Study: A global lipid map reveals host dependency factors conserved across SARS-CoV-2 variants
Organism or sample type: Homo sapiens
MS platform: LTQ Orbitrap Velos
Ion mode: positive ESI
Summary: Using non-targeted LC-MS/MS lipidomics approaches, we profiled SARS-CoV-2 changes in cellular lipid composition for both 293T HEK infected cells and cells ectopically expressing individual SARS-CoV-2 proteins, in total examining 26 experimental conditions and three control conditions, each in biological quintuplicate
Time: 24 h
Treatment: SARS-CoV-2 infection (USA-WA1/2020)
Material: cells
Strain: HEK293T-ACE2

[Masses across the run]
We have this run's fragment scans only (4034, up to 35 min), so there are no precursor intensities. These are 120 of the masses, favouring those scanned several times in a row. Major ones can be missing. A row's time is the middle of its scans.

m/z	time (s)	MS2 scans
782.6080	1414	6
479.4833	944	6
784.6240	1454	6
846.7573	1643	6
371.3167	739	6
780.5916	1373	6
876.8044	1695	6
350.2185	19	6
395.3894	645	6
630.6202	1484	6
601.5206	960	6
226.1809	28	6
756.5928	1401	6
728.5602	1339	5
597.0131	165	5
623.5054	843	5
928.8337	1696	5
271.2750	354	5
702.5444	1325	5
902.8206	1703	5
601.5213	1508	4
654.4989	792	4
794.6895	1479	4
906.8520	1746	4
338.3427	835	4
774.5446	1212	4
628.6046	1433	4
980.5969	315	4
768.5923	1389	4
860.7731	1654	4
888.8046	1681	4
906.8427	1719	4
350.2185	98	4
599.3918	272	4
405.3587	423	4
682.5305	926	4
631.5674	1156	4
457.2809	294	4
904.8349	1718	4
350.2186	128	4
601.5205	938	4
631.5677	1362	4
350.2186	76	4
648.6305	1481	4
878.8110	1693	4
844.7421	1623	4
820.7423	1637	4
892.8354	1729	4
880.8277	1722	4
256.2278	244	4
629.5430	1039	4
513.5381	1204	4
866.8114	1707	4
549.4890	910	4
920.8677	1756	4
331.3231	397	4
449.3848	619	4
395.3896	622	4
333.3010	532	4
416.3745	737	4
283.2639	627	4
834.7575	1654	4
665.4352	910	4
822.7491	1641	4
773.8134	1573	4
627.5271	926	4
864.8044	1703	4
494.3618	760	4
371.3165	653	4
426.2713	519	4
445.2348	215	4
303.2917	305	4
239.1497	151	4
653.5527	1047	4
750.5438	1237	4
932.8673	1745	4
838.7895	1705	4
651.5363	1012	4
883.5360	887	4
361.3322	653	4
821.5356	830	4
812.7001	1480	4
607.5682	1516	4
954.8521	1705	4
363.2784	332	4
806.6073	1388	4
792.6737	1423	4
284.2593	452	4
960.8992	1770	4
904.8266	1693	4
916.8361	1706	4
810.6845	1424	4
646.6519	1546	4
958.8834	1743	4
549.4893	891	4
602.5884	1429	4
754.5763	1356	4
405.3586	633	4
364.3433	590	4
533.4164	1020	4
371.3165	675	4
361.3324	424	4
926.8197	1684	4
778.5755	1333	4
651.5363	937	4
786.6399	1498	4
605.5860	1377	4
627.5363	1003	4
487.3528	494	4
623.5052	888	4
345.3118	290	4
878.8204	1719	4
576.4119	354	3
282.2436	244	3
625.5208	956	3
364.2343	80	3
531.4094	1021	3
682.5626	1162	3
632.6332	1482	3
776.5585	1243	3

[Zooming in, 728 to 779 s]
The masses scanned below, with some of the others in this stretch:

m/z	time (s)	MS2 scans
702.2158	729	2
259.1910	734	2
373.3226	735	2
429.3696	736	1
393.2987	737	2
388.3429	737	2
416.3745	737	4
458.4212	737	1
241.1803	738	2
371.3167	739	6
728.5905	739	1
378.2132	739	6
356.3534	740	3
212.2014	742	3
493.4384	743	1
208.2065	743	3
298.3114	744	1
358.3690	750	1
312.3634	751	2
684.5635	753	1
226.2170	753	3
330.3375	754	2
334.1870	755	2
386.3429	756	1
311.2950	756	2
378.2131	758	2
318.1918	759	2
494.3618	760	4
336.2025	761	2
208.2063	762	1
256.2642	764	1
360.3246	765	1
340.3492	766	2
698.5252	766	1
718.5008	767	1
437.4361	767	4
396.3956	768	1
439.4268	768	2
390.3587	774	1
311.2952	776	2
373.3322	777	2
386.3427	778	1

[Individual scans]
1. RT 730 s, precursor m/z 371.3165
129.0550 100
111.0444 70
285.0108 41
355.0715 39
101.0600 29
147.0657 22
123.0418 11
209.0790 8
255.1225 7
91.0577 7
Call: Best ion formula, uncertain: C22H43O4+. A better scan would help confirm this.
Peak formulas, by exact mass:
- 101.0600 C5H9O2+
- 111.0444 C6H7O2+
- 129.0550 C6H9O3+
- 147.0657 C6H11O4+

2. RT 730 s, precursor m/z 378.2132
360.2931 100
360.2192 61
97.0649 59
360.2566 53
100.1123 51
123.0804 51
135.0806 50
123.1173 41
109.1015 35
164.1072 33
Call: Fragments with one fitting formula: 123.1173 C9H15+, 109.1015 C8H13+, 100.1123 C6H14N+.

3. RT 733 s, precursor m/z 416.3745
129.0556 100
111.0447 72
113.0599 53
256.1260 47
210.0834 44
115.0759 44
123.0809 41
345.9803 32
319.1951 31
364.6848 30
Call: Best ion formula, uncertain: C24H50NO4+. Class: Fatty Acyls.
Peak formulas, by exact mass:
- 111.0447 C6H7O2+
- 113.0599 C6H9O2+
- 115.0759 C6H11O2+
- 123.0809 C8H11O+
- 129.0556 C6H9O3+

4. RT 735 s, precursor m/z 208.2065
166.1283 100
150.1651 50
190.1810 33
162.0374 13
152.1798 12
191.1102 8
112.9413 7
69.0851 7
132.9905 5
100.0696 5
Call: Best ion formula, uncertain: C14H26N+. Much of the strong signal is not assigned to this ion.

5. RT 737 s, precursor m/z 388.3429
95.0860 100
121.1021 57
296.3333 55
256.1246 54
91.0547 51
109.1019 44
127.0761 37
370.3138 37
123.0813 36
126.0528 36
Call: Best ion formula, uncertain: C22H46NO4+.
Peak formulas, by exact mass:
- 91.0547 C7H7+
- 95.0860 C7H11+
- 109.1019 C8H13+
- 121.1021 C9H13+
- 123.0813 C8H11O+
- 127.0761 C7H11O2+
- 296.3333 C20H42N+ (loss of C2H4O4)

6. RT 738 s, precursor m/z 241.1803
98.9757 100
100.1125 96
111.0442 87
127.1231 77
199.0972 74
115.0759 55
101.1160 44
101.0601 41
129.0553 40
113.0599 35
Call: Best ion formula, uncertain: C14H25O3+.

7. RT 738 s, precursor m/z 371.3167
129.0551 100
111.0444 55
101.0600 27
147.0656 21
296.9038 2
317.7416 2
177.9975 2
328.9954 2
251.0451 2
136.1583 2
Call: [M+H]+ of C22H42O4, probably Di(2-ethylhexyl) adipate, CCCCC(CC)COC(=O)CCCCC(=O)OCC(CC)CCCC. Class: Fatty Acyls.
Peak formulas, by exact mass:
- 101.0600 C5H9O2+
- 111.0444 C6H7O2+
- 129.0551 C6H9O3+
- 147.0656 C6H11O4+
Chance of each structure for C22H42O4 [M+H]+:
- Di(2-ethylhexyl) adipate, CCCCC(CC)COC(=O)CCCCC(=O)OCC(CC)CCCC (75%)
- Dioctyl adipate, CCCCCCCCOC(=O)CCCCC(=O)OCCCCCCCC (7%)
- something else (18%)

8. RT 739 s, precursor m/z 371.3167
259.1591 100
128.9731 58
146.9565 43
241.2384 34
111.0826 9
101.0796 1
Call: The ion is C22H43O4+. A better scan would help confirm this. Much of the strong signal is not assigned to this ion.

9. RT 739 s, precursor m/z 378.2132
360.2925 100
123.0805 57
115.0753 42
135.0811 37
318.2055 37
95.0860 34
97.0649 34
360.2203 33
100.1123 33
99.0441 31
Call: Fragments with one fitting formula: 135.0811 C9H11O+, 100.1123 C6H14N+, 95.0860 C7H11+.

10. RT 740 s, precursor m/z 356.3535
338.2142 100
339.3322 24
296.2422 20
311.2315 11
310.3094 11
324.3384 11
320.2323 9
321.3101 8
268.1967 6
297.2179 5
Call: Best ion formula, uncertain: C22H46NO2+. Much of the strong signal is not assigned to this ion.

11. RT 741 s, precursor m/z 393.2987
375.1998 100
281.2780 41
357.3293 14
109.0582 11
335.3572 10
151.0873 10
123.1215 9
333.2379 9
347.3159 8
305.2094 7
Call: Elutes with scan 7, and the two masses fit one molecule, C22H42O4, as [M+H]+ there and [M+Na]+ here. So this ion is probably C22H42NaO4+.

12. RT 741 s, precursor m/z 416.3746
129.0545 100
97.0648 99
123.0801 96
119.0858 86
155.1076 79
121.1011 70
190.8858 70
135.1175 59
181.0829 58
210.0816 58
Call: Best ion formula, uncertain: C24H50NO4+. Class: Fatty Acyls.
Peak formulas, by exact mass:
- 97.0648 C6H9O+
- 119.0858 C9H11+
- 121.1011 C9H13+
- 123.0801 C8H11O+
- 129.0545 C6H9O3+
- 135.1175 C10H15+
- 155.1076 C9H15O2+

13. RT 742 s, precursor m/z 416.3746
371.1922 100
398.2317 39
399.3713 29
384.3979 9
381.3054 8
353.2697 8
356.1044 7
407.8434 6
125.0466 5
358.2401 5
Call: Best ion formula, uncertain: C24H50NO4+. Much of the strong signal is not assigned to this ion.

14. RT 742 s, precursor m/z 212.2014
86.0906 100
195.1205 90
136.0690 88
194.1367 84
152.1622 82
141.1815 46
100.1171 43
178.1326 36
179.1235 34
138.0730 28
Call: Best ion formula, uncertain: C13H26NO+. Much of the strong signal is not assigned to this ion.

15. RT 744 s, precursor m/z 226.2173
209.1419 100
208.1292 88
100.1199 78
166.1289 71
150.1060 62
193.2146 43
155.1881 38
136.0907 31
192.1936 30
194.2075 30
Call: Best ion formula, uncertain: C14H28NO+. A better scan would help confirm this. Much of the strong signal is not assigned to this ion.

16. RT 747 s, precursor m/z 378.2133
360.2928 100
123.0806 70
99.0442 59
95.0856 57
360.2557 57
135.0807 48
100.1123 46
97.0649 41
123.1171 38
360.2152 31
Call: Fragments with one fitting formula: 135.0807 C9H11O+, 123.1171 C9H15+, 100.1123 C6H14N+, 95.0856 C7H11+.

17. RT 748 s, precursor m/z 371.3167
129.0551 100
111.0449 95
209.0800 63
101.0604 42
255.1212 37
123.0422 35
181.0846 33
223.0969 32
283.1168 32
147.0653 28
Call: The ion is C22H43O4+.

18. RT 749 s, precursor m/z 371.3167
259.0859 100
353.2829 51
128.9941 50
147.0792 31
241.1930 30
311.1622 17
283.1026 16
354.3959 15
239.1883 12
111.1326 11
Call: The ion is C22H43O4+. A better scan would help confirm this. Much of the strong signal is not assigned to this ion.

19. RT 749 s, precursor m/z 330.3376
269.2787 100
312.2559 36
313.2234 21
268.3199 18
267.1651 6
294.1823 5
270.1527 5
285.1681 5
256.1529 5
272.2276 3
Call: Best ion formula, uncertain: C20H44NO2+. Much of the strong signal is not assigned to this ion.

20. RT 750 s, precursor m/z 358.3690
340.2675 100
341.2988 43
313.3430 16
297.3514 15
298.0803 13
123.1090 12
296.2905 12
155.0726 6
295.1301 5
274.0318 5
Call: Best ion formula, uncertain: C22H48NO2+.

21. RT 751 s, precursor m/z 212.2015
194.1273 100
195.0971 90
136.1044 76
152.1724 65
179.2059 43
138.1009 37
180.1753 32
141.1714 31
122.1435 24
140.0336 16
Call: Best ion formula, uncertain: C13H26NO+. Much of the strong signal is not assigned to this ion.

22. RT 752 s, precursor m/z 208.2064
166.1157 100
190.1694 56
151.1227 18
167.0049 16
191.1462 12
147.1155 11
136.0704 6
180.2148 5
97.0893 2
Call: Best ion formula, uncertain: C14H26N+. Much of the strong signal is not assigned to this ion.

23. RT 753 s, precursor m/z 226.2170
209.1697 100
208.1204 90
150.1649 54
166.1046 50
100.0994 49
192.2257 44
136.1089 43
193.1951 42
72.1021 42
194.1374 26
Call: Best ion formula, uncertain: C14H28NO+. A better scan would help confirm this. Much of the strong signal is not assigned to this ion.

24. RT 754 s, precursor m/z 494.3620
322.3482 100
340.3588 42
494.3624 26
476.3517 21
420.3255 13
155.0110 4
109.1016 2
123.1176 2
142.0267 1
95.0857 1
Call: Lipid LPE O-20:1 (C25H52NO6P, [M+H]+); chains and positions are not fixed.
Peak formulas, by exact mass:
- 155.0110 C3H8O5P+
- 322.3482 C22H44N+
- 340.3588 C22H46NO+
- 420.3255 C22H47NO4P+ (loss of C3H6O2)
- 476.3517 C25H51NO5P+ (loss of H2O)
- 494.3624 precursor

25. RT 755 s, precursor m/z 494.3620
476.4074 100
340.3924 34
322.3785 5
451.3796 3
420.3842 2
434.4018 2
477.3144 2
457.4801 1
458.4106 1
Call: The ion is C25H53NO6P+. A better scan would help confirm this. Much of the strong signal is not assigned to this ion.

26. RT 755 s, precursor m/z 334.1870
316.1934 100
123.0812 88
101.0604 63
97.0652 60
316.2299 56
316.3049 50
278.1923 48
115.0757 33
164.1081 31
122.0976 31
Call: Fragments with one fitting formula: 123.0812 C8H11O+, 115.0757 C6H11O2+, 101.0604 C5H9O2+, 97.0652 C6H9O+.

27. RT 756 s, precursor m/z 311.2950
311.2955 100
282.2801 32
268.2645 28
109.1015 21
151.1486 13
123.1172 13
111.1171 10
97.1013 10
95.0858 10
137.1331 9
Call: Likely formula C20H38O2 ([M+H]+, ion C20H39O2+).
Peak formulas, by exact mass:
- 95.0858 C7H11+
- 97.1013 C7H13+
- 109.1015 C8H13+
- 111.1171 C8H15+
- 123.1172 C9H15+
- 137.1331 C10H17+
- 151.1486 C11H19+
- 311.2955 precursor

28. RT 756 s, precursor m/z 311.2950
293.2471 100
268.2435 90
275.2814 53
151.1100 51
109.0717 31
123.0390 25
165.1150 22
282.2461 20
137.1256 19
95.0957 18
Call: Best ion formula, uncertain: C20H39O2+. A better scan would help confirm this. Much of the strong signal is not assigned to this ion.

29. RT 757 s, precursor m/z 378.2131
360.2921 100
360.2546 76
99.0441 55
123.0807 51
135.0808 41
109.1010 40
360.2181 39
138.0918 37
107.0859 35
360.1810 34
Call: Best ion formula, uncertain: C17H32NO8+. This spectrum alone may not be enough to confirm it.
Peak formulas, by exact mass:
- 99.0441 C5H7O2+
- 107.0859 C8H11+
- 109.1010 C8H13+
- 123.0807 C8H11O+
- 135.0808 C9H11O+

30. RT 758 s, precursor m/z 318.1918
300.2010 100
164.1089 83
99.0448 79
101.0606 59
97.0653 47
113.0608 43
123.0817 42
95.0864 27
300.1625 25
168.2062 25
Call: Best ion formula, uncertain: C15H28NO6+. This spectrum alone may not be enough to confirm it.

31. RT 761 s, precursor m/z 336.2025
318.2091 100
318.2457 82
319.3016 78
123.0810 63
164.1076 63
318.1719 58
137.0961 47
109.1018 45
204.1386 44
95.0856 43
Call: Fragments with one fitting formula: 123.0810 C8H11O+, 109.1018 C8H13+, 95.0856 C7H11+.

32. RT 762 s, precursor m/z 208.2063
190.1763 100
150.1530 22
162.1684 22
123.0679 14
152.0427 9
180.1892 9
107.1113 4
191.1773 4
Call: Best ion formula, uncertain: C14H26N+. Much of the strong signal is not assigned to this ion.

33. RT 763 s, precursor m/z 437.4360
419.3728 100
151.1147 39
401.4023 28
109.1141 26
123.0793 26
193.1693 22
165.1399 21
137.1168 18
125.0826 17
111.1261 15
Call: The ion is C29H57O2+. A better scan would help confirm this. Much of the strong signal is not assigned to this ion.

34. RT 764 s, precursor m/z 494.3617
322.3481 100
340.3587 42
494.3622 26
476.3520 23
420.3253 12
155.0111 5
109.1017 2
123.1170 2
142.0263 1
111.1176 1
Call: Lipid LPE O-20:1 (C25H52NO6P, [M+H]+); chains and positions are not fixed.
Peak formulas, by exact mass:
- 155.0111 C3H8O5P+
- 322.3481 C22H44N+
- 340.3587 C22H46NO+
- 420.3253 C22H47NO4P+ (loss of C3H6O2)
- 476.3520 C25H51NO5P+ (loss of H2O)
- 494.3622 precursor

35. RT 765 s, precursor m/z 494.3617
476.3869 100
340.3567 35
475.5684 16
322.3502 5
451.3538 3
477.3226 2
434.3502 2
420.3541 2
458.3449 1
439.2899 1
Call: The ion is C25H53NO6P+. A better scan would help confirm this. Much of the strong signal is not assigned to this ion.

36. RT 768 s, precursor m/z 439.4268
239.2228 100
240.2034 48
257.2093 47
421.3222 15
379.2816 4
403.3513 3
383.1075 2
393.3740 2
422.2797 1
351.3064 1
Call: The ion is C27H55N2O2+. A better scan would help confirm this. Much of the strong signal is not assigned to this ion.

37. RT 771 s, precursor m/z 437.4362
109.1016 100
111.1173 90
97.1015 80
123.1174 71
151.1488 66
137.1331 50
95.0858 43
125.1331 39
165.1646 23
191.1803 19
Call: Likely formula C29H56O2 ([M+H]+, ion C29H57O2+).
Peak formulas, by exact mass:
- 95.0858 C7H11+
- 97.1015 C7H13+
- 109.1016 C8H13+
- 111.1173 C8H15+
- 123.1174 C9H15+
- 125.1331 C9H17+
- 137.1331 C10H17+
- 151.1488 C11H19+
- 165.1646 C12H21+
- 191.1803 C14H23+

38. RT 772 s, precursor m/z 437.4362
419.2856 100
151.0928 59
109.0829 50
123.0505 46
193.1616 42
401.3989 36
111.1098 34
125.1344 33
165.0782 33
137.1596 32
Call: The ion is C29H57O2+. A better scan would help confirm this. Much of the strong signal is not assigned to this ion.

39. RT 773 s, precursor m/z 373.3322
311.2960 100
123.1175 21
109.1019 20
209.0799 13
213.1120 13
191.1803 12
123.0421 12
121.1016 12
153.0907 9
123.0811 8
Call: The ion is C22H45O4+.
Peak formulas, by exact mass:
- 109.1019 C8H13+
- 121.1016 C9H13+
- 123.0811 C8H11O+
- 123.1175 C9H15+
- 153.0907 C9H13O2+
- 191.1803 C14H23+
- 311.2960 C20H39O2+ (loss of C2H6O2)
Chance of each structure for C22H44O4 [M+H]+:
- 2-(2-hydroxyethoxy)ethyl octadecanoate, CCCCCCCCCCCCCCCCCC(=O)OCCOCCO (39%)
- 2-(2-hydroxyethoxy)ethyl 16-methylheptadecanoate, CC(C)CCCCCCCCCCCCCCC(=O)OCCOCCO (11%)
- something else (50%)

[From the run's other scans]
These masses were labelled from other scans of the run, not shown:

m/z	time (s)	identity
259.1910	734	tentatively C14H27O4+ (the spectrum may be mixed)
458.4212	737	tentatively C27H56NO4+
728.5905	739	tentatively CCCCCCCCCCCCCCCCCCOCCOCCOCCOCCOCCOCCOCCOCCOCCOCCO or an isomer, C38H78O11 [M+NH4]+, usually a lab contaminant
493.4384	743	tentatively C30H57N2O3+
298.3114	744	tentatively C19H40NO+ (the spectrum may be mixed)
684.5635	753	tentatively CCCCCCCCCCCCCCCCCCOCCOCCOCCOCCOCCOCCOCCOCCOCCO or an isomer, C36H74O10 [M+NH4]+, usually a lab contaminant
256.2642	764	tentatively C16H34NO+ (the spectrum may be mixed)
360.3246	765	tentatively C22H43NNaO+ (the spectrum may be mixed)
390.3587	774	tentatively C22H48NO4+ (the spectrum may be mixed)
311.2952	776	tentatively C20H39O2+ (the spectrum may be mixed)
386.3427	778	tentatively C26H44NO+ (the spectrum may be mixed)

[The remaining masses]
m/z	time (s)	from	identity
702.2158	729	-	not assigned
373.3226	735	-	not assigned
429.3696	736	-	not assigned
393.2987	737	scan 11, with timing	probably [M+Na]+ of the molecule that gives 371.3167 (likely Di(2-ethylhexyl) adipate), usually a lab contaminant
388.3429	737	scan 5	tentatively C22H46NO4+
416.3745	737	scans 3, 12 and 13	tentatively C24H50NO4+
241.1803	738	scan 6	tentatively C14H25O3+
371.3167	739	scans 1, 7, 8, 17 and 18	likely Di(2-ethylhexyl) adipate, C22H42O4 [M+H]+, usually a lab contaminant
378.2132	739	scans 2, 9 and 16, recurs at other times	not assigned (perhaps background, or a peak's tail)
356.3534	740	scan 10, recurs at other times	tentatively C22H46NO2+ (the spectrum may be mixed) (perhaps background, or a peak's tail)
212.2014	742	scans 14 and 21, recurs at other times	tentatively C13H26NO+ (the spectrum may be mixed) (perhaps background, or a peak's tail)
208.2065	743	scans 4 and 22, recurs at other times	tentatively C14H26N+ (the spectrum may be mixed) (perhaps background, or a peak's tail)
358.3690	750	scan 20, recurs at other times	tentatively C22H48NO2+ (perhaps background, or a peak's tail)
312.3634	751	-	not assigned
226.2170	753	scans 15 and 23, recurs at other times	tentatively C14H28NO+ (the spectrum may be mixed) (perhaps background, or a peak's tail)
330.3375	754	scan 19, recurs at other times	tentatively C20H44NO2+ (the spectrum may be mixed) (perhaps background, or a peak's tail)
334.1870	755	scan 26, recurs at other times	not assigned (perhaps background, or a peak's tail)
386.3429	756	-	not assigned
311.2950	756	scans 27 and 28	probably C20H38O2 [M+H]+
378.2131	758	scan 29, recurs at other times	tentatively C17H32NO8+ (perhaps background, or a peak's tail)
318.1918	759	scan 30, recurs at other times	tentatively C15H28NO6+ (perhaps background, or a peak's tail)
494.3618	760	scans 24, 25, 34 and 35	LPE O-20:1, C25H52NO6P [M+H]+
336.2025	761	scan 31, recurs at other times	not assigned (perhaps background, or a peak's tail)
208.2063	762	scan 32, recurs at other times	tentatively C14H26N+ (the spectrum may be mixed) (perhaps background, or a peak's tail)
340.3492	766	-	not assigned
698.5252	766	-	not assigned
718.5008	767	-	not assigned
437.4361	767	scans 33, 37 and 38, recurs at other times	probably C29H56O2 [M+H]+ (perhaps background, or a peak's tail)
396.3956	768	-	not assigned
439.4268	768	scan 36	probably C27H55N2O2+ (the spectrum may be mixed)
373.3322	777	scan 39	C22H45O4+

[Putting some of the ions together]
- At 739 s, 2 masses probably come from one molecule, likely Di(2-ethylhexyl) adipate (C22H42O4), usually a lab contaminant: 371.3167 [M+H]+ and 393.2987 [M+Na]+.